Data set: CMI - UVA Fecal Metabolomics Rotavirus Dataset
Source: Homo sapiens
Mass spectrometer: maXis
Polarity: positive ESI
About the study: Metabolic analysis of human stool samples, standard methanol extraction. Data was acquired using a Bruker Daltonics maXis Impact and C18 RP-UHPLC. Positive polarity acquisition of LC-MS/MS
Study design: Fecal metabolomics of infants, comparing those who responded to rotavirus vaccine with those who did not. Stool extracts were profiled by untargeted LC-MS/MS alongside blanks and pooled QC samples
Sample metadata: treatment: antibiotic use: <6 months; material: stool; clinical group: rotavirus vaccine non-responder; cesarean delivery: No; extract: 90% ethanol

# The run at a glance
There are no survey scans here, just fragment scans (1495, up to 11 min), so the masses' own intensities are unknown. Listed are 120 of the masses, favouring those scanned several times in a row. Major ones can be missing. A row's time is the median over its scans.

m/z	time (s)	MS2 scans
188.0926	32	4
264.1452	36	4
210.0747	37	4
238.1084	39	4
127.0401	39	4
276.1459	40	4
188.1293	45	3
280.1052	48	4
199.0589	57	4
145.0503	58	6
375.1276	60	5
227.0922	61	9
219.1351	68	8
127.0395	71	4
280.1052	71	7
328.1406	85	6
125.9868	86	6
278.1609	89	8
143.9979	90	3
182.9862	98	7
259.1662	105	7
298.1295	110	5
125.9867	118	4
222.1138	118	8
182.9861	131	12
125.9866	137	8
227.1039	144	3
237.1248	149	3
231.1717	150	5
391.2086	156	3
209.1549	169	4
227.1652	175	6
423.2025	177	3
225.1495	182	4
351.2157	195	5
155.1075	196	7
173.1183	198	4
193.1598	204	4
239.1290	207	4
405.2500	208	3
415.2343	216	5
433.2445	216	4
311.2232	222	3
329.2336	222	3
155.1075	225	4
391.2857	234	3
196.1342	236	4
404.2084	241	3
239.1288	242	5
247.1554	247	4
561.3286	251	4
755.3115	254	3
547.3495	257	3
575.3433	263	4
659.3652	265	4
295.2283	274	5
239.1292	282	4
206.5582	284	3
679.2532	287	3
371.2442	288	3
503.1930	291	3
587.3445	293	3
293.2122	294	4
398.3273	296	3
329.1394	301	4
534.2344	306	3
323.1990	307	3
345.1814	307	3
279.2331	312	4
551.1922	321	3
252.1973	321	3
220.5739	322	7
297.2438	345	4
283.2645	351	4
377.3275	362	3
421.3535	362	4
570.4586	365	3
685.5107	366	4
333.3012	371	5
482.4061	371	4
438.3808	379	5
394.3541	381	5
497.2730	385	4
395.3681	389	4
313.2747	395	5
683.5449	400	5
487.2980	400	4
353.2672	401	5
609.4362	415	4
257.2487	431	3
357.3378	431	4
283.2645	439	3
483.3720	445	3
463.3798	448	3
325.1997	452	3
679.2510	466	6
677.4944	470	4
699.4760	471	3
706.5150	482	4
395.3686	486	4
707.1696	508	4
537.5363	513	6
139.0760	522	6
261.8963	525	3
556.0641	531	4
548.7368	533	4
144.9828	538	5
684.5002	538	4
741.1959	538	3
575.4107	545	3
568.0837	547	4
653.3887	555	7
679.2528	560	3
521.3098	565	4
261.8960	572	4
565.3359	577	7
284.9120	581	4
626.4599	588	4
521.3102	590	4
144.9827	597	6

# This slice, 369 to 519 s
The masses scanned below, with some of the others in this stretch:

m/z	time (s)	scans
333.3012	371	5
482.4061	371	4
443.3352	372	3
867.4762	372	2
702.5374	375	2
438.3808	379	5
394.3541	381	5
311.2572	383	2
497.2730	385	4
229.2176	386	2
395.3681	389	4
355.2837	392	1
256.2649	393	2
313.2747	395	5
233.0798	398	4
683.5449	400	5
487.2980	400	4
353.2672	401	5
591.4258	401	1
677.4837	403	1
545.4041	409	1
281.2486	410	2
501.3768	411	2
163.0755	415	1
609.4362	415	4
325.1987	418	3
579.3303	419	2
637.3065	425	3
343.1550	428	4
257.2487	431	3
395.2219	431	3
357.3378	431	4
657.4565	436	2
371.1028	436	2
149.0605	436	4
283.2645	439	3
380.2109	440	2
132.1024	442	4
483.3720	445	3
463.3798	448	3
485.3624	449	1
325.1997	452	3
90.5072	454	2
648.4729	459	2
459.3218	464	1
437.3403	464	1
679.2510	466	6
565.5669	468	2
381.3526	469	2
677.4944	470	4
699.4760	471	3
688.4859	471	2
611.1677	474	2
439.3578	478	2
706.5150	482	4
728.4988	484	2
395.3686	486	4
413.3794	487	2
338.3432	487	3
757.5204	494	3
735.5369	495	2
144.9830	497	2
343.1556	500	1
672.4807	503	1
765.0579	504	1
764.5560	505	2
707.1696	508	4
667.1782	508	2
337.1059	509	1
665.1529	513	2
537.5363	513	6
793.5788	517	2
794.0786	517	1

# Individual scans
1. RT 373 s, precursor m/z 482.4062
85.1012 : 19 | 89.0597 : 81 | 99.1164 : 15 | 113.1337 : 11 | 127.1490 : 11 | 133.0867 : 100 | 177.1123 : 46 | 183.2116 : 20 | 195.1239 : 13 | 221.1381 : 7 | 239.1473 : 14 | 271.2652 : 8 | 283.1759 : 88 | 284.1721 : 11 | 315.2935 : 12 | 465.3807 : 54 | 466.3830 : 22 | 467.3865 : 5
Likely formula C25H52O7 ([M+NH4]+, ion C25H56NO7+). Confidence 0.98.
Fragment ions: 465.3807 C25H53O7+ (loss of NH3); 284.1721 C11H26NO7+ (loss of C14H30); 283.1759 C12H27O7+ (loss of C13H29N); 195.1239 C8H19O5+; 183.2116 C13H27+; 127.1490 C9H19+; 113.1337 C8H17+; 99.1164 C7H15+; 85.1012 C6H13+

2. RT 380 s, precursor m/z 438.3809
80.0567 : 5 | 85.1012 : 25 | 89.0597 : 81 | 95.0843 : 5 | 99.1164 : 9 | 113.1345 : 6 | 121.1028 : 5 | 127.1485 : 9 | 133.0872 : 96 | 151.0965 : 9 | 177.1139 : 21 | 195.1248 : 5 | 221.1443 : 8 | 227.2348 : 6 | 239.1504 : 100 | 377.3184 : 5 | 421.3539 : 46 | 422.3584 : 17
Likely formula C23H48O6 ([M+NH4]+, ion C23H52NO6+). Confidence 0.96.
Fragment ions: 421.3539 C23H49O6+ (loss of NH3); 239.1504 C10H23O6+ (loss of C13H29N); 151.0965 C6H15O4+; 127.1485 C9H19+; 99.1164 C7H15+; 85.1012 C6H13+

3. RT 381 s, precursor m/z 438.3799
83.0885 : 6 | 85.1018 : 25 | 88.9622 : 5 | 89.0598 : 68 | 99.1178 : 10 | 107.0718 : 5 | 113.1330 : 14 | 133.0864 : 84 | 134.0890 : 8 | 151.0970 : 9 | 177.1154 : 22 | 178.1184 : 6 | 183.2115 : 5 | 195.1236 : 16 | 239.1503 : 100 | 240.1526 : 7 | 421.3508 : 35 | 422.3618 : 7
Likely formula C23H48O6 ([M+NH4]+, ion C23H52NO6+). Confidence 0.98. Likely class: Organooxygen compounds.
Fragment ions: 239.1503 C10H23O6+ (loss of C13H29N); 195.1236 C8H19O5+; 183.2115 C13H27+; 151.0970 C6H15O4+; 113.1330 C8H17+; 99.1178 C7H15+; 85.1018 C6H13+

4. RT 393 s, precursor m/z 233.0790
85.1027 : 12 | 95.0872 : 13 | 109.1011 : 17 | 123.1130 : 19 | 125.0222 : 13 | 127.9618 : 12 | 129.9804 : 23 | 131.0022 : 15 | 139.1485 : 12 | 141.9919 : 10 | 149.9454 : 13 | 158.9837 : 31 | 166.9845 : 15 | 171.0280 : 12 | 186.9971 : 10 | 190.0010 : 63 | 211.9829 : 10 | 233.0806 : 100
Low-mass fragments fit 109.1011 C8H13+. No formula scored well. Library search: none.

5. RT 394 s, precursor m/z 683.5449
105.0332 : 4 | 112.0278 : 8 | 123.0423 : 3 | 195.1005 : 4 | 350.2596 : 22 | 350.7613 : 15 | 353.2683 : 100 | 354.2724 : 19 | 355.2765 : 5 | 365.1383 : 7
Composition C38H76NaO8+; not identified further. Confidence 0.99.
Fragment ions: 195.1005 C9H16NaO3+

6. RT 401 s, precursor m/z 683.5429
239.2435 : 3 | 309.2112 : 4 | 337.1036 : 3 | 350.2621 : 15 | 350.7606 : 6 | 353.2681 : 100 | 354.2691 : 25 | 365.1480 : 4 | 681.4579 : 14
Composition C38H76NaO8+; not identified further. This scan alone may not settle the call. Confidence 0.94.

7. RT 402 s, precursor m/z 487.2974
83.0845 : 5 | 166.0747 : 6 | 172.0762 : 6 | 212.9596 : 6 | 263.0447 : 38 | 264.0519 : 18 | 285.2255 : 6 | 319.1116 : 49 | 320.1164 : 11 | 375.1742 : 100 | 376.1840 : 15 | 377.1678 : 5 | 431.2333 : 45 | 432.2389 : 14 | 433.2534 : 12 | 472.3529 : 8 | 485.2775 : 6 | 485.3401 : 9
Likely formula C29H43O4P ([M+H]+, ion C29H44O4P+). This scan alone may not settle the call. Confidence 0.77.
Fragment ions: 433.2534 C25H38O4P+ (loss of C4H6); 431.2333 C25H36O4P+ (loss of C4H8); 375.1742 C21H28O4P+ (loss of C8H16); 319.1116 C17H20O4P+ (loss of C12H24)
Structure candidates for C29H43O4P [M+H]+, most likely first: CC(C)(C)c1cc2c(c(C(C)(C)C)c1)OP(=O)(O)Oc1c(cc(C(C)(C)C)cc1C(C)(C)C)C2: 0.31; something else: 0.69

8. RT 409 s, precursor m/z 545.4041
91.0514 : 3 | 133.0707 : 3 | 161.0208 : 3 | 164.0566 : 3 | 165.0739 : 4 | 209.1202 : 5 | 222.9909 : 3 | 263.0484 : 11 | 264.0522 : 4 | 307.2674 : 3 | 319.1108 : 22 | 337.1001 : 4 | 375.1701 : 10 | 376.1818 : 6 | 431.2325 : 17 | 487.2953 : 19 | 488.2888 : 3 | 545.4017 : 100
Best ion formula, uncertain: C28H58NaO8+. This ion alone may not settle the call.

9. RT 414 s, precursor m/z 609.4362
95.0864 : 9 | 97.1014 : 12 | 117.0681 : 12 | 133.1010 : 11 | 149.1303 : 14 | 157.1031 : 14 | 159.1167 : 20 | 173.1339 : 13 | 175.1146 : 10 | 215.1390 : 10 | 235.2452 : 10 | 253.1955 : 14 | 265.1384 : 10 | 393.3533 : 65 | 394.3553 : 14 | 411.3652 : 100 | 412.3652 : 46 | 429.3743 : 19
Composition C35H61O8+; not identified further. Confidence 0.92.
Fragment ions: 429.3743 C29H49O2+ (loss of C6H12O6); 411.3652 C29H47O+ (loss of C6H14O7); 253.1955 C19H25+; 173.1339 C13H17+; 159.1167 C12H15+; 133.1010 C10H13+; 97.1014 C7H13+; 95.0864 C7H11+

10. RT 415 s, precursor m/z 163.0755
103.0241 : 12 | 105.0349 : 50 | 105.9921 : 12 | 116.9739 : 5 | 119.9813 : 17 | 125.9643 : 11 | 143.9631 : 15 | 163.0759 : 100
Best ion formula, uncertain: C10H11O2+. This scan alone may not settle the call.

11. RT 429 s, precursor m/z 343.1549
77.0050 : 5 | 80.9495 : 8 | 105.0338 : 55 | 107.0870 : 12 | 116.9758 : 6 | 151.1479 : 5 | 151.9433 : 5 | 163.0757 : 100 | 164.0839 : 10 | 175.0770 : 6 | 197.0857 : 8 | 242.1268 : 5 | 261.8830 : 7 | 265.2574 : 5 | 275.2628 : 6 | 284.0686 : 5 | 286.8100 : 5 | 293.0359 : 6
[M+H]+ of C20H22O5; probably Di(propylene glycol) dibenzoate, CC(COCC(C)OC(=O)c1ccccc1)OC(=O)c1ccccc1 or a near isomer. This scan alone may not settle the call. Confidence 0.74.
Fragment ions: 164.0839 C10H12O2+•; 163.0757 C10H11O2+ (loss of C10H12O3); 105.0338 C7H5O+
Structure candidates for C20H22O5 [M+H]+, most likely first: Di(propylene glycol) dibenzoate, CC(COCC(C)OC(=O)c1ccccc1)OC(=O)c1ccccc1: 0.35; 2-(2-benzoyloxypropoxy)propyl benzoate, CC(COC(=O)c1ccccc1)OCC(C)OC(=O)c1ccccc1: 0.22; 3-(3-benzoyloxypropoxy)propyl benzoate, O=C(OCCCOCCCOC(=O)c1ccccc1)c1ccccc1: 0.10; 3-(2-benzoyloxypropoxy)propyl benzoate, CC(COCCCOC(=O)c1ccccc1)OC(=O)c1ccccc1: 0.04; something else: 0.29

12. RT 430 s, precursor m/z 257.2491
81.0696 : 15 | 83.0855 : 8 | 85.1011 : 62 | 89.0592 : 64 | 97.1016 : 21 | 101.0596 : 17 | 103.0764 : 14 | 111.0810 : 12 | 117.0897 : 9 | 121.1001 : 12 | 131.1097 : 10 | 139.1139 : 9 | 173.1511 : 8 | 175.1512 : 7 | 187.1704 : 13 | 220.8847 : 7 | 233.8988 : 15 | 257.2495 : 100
Composition C16H33O2+; not identified further. Confidence 1.00. Likely class: Fatty Acyls.
Fragment ions: 257.2495 C16H33O2+ (precursor); 187.1704 C11H23O2+ (loss of C5H10); 111.0810 C7H11O+; 103.0764 C5H11O2+ (loss of C11H22); 101.0596 C5H9O2+ (loss of C11H24); 97.1016 C7H13+ (loss of C9H20O2); 85.1011 C6H13+ (loss of C10H20O2); 83.0855 C6H11+ (loss of C10H22O2); 81.0696 C6H9+
Structure candidates for C16H32O2 [M+H]+, most likely first: Methyl pentadecanoate, CCCCCCCCCCCCCCC(=O)OC: 0.10; Palmitic acid, CCCCCCCCCCCCCCCC(=O)O: 0.07; Ethyl myristate, CCCCCCCCCCCCCC(=O)OCC: 0.04; something else: 0.79

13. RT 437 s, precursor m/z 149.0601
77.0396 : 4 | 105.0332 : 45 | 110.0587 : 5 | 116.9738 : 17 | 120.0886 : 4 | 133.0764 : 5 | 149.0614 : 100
Likely formula C9H8O2 ([M+H]+, ion C9H9O2+). Confidence 0.99.
Fragment ions: 149.0614 C9H9O2+ (precursor); 105.0332 C7H5O+ (loss of C2H4O); 77.0396 C6H5+ (loss of C3H4O2)
Structure candidates for C9H8O2 [M+H]+, most likely first: Cinnamic acid, O=C(O)C=Cc1ccccc1: 0.31; Vinyl benzoate, C=COC(=O)c1ccccc1: 0.09; something else: 0.60

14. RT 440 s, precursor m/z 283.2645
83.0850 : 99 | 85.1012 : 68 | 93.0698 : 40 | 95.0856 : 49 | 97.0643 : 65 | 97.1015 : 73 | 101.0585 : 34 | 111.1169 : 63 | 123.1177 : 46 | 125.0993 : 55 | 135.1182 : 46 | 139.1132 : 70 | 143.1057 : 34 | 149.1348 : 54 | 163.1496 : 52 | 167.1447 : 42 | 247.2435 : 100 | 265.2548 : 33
Composition C18H35O2+; not identified further. Confidence 1.00.
Fragment ions: 265.2548 C18H33O+ (loss of H2O); 247.2435 C18H31+ (loss of 2 H2O); 135.1182 C10H15+; 123.1177 C9H15+ (loss of C9H20O2); 111.1169 C8H15+ (loss of C10H20O2); 97.1015 C7H13+ (loss of C11H22O2); 97.0643 C6H9O+ (loss of C12H26O); 95.0856 C7H11+ (loss of C11H24O2); 93.0698 C7H9+; 85.1012 C6H13+ (loss of C12H22O2); 83.0850 C6H11+

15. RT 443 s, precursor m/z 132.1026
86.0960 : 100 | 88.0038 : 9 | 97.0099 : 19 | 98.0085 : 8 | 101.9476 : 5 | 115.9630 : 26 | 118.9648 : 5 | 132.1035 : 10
Likely formula C6H13NO2 ([M+H]+, ion C6H14NO2+). Confidence 0.98.
Fragment ions: 132.1035 C6H14NO2+ (precursor); 86.0960 C5H12N+ (loss of CH2O2)
Structure candidates for C6H13NO2 [M+H]+, most likely first: Leucine, CC(C)CC(N)C(=O)O: 0.13; Isoleucine, CCC(C)C(N)C(=O)O: 0.06; Norleucine, CCCCC(N)C(=O)O: 0.04; something else: 0.77

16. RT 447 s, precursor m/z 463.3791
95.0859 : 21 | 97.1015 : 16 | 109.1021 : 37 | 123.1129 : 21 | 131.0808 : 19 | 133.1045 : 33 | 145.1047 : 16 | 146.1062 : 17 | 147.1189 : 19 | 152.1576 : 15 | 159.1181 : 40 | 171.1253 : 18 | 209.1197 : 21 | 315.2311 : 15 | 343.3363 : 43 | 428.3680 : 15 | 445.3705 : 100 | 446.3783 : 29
Composition C29H51O4+; not identified further.

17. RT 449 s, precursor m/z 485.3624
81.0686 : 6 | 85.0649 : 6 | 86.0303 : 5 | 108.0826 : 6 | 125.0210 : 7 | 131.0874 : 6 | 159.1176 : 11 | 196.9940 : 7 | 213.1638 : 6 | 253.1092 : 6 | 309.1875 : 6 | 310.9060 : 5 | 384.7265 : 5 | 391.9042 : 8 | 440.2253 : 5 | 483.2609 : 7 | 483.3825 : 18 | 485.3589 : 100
Best ion formula, uncertain: C29H50NaO4+. This ion alone may not settle the call.

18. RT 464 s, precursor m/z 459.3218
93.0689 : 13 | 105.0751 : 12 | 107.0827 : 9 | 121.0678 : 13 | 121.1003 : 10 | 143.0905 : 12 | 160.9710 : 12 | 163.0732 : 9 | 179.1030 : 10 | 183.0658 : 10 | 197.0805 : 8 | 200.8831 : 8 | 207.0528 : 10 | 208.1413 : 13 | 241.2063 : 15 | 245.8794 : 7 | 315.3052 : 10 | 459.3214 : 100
Best ion formula, uncertain: C27H43N2O4+. This scan alone may not settle the call.

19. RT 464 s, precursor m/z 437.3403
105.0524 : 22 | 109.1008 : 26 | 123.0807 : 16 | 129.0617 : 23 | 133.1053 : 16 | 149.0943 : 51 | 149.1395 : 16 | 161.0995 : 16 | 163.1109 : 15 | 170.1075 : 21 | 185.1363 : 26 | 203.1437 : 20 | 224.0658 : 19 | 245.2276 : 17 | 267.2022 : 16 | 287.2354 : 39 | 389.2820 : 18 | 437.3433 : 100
Best ion formula, uncertain: C30H45O2+. This scan alone may not settle the call. Some main peaks are unassigned, so the spectrum may be mixed.

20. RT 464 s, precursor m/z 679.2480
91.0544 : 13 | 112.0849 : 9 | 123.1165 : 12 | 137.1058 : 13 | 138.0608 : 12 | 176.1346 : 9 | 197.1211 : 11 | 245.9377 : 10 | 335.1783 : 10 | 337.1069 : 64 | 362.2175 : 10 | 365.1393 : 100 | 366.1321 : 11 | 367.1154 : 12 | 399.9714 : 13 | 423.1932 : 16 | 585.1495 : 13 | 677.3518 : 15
Best ion formula, uncertain: C35H35N8O5S+. Confidence 0.68.
Fragment ions: 585.1495 C33H23N5O4S+•; 197.1211 C14H15N+•; 123.1165 C9H15+; 91.0544 C7H7+
Structure candidates for C35H34N8O5S [M+H]+, most likely first: [C-]#[N+]C(=Cc1cc2c(s1)-c1ccc(N(C)CCOC(=O)NCc3ccc(COc4nc(N)nc5nc[nH]c45)cc3)cc1C2(C)C)C(=O)OC: 0.20; COC(=O)C(C#N)=Cc1cc2c(s1)-c1ccc(N(C)CCOC(=O)NCc3ccc(COc4nc(N)nc5nc[nH]c45)cc3)cc1C2(C)C: 0.12; something else: 0.68

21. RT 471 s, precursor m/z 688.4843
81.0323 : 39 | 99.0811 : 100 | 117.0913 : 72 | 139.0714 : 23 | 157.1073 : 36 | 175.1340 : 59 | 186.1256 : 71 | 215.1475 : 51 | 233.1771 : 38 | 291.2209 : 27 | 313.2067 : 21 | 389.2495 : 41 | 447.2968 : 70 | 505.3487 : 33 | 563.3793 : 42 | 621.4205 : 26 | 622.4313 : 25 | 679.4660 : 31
Low-mass fragments fit 99.0811 C6H11O+. No formula scored well. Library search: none.

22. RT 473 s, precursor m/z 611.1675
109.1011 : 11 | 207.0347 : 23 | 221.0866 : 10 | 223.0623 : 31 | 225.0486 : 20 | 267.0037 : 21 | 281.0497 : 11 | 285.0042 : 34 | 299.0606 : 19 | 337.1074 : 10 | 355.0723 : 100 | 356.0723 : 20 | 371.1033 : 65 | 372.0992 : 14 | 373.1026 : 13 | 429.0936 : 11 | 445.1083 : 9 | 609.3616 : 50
Low-mass fragments fit 109.1011 C8H13+. No formula scored well. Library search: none.

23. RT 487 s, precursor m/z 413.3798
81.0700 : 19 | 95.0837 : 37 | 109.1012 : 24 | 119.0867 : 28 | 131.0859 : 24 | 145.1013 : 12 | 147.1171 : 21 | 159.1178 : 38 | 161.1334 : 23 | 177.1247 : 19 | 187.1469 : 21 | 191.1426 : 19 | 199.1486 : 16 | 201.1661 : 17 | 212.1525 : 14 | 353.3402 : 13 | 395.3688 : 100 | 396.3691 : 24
Composition C29H49O+; not identified further. Confidence 1.00.
Fragment ions: 395.3688 C29H47+ (loss of H2O); 199.1486 C15H19+; 191.1426 C13H19O+; 161.1334 C12H17+; 159.1178 C12H15+; 147.1171 C11H15+; 145.1013 C11H13+; 131.0859 C10H11+; 119.0867 C9H11+; 109.1012 C8H13+; 81.0700 C6H9+

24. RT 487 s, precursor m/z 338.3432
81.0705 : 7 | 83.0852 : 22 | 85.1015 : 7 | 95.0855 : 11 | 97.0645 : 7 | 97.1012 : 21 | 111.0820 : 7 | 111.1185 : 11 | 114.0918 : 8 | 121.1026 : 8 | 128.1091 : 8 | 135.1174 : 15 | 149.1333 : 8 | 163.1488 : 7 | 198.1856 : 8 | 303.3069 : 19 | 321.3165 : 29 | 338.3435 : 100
Likely formula C22H43NO ([M+H]+, ion C22H44NO+). Confidence 0.97. Likely class: Fatty Acyls.
Fragment ions: 338.3435 C22H44NO+ (precursor); 321.3165 C22H41O+ (loss of NH3); 303.3069 C22H39+ (loss of H2O + NH3); 198.1856 C12H24NO+ (loss of C10H20); 163.1488 C12H19+; 149.1333 C11H17+; 135.1174 C10H15+; 114.0918 C6H12NO+; 97.1012 C7H13+; 97.0645 C6H9O+; 95.0855 C7H11+; 85.1015 C6H13+; 83.0852 C6H11+; 81.0705 C6H9+

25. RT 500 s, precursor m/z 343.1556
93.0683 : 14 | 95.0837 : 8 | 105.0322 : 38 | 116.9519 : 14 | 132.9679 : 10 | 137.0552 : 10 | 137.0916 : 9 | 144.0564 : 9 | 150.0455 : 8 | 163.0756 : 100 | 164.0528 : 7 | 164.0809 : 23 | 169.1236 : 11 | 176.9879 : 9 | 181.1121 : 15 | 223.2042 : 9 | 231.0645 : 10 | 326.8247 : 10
[M+H]+ of C20H22O5; probably Di(propylene glycol) dibenzoate, CC(COCC(C)OC(=O)c1ccccc1)OC(=O)c1ccccc1 or a near isomer.

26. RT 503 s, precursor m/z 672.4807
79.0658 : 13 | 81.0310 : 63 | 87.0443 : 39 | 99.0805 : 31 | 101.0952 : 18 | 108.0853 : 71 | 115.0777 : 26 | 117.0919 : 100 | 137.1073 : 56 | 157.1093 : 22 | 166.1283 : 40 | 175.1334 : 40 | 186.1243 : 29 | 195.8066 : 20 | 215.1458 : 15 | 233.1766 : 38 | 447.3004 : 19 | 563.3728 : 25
Low-mass fragments fit 137.1073 C8H13N2+, 117.0919 C6H13O2+, 87.0443 C4H7O2+. No formula scored well. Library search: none.

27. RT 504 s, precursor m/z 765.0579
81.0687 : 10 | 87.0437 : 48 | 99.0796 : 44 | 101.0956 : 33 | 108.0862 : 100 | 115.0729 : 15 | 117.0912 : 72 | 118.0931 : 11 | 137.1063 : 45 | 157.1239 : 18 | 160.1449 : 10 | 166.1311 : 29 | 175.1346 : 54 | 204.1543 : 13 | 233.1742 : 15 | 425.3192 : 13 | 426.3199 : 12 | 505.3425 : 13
Low-mass fragments fit 160.1449 C7H18N3O+, 87.0437 C4H7O2+. No formula scored well. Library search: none.

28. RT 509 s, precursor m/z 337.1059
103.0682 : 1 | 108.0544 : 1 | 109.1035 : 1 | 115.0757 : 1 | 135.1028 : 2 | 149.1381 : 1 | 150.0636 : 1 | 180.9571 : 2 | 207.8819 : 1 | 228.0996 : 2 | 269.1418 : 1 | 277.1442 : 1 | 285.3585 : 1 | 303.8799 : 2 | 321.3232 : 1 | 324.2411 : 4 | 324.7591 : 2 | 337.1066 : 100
Best ion formula, uncertain: C18H18NaO5+. This scan alone may not settle the call.

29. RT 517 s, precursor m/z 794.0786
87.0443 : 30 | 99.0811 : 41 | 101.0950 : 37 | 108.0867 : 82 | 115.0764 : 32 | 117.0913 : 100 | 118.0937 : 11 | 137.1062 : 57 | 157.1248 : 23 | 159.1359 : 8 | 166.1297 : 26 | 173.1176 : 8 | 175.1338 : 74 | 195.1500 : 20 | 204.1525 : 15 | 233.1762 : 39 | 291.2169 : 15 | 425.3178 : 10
Low-mass fragments fit 115.0764 C6H11O2+, 99.0811 C6H11O+, 87.0443 C4H7O2+. No formula scored well. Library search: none.

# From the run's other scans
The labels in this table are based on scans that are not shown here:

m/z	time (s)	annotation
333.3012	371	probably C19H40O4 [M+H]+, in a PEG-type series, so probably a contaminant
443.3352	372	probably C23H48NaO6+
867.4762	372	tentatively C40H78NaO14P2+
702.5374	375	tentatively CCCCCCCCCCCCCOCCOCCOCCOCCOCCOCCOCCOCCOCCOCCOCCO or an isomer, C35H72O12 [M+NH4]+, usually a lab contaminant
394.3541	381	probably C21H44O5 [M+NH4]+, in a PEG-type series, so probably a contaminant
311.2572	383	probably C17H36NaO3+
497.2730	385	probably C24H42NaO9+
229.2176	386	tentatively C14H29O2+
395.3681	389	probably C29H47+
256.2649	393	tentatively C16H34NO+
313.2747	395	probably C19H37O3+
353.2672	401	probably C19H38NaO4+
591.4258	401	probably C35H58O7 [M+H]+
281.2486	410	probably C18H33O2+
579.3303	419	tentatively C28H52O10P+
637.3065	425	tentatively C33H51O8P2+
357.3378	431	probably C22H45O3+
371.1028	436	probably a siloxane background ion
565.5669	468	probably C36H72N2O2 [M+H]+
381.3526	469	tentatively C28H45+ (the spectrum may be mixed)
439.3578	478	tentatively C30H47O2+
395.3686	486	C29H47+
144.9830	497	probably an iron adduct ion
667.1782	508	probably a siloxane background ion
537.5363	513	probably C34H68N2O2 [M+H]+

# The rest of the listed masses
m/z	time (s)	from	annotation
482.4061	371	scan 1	probably C25H52O7 [M+NH4]+, in a PEG-type series, so probably a contaminant
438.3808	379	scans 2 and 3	probably C23H48O6 [M+NH4]+, in a PEG-type series, so probably a contaminant
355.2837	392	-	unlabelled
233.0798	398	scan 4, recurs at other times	unlabelled (perhaps background, or a peak's tail)
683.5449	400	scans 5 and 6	C38H76NaO8+
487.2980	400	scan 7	probably C29H43O4P [M+H]+
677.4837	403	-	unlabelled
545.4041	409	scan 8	tentatively C28H58NaO8+
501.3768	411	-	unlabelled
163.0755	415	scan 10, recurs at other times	tentatively C10H11O2+ (perhaps background, or a peak's tail)
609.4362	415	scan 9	C35H61O8+
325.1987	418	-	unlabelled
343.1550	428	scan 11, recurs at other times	likely Di(propylene glycol) dibenzoate or an isomer, C20H22O5 [M+H]+, usually a lab contaminant (perhaps background, or a peak's tail)
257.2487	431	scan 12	C16H33O2+
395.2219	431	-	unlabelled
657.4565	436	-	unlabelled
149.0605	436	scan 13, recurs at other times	probably C9H8O2 [M+H]+ (perhaps background, or a peak's tail)
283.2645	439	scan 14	C18H35O2+
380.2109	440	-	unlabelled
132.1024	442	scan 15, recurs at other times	probably C6H13NO2 [M+H]+ (perhaps background, or a peak's tail)
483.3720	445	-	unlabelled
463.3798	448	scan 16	probably C29H51O4+
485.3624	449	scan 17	tentatively C29H50NaO4+
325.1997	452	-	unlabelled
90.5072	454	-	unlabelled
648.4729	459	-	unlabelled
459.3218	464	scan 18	tentatively C27H43N2O4+
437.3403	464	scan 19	tentatively C30H45O2+ (the spectrum may be mixed)
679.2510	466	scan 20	tentatively C35H35N8O5S+
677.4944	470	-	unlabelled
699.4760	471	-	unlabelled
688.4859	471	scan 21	unlabelled
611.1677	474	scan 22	unlabelled
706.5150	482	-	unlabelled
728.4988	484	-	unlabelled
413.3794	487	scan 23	C29H49O+
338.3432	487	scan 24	probably C22H43NO [M+H]+
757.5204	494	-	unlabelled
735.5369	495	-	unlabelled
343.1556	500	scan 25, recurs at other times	likely Di(propylene glycol) dibenzoate or an isomer, C20H22O5 [M+H]+, usually a lab contaminant (perhaps background, or a peak's tail)
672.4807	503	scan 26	unlabelled
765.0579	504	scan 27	unlabelled
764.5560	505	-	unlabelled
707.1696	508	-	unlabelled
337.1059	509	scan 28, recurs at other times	tentatively C18H18NaO5+ (perhaps background, or a peak's tail)
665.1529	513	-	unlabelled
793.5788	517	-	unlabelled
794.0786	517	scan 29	unlabelled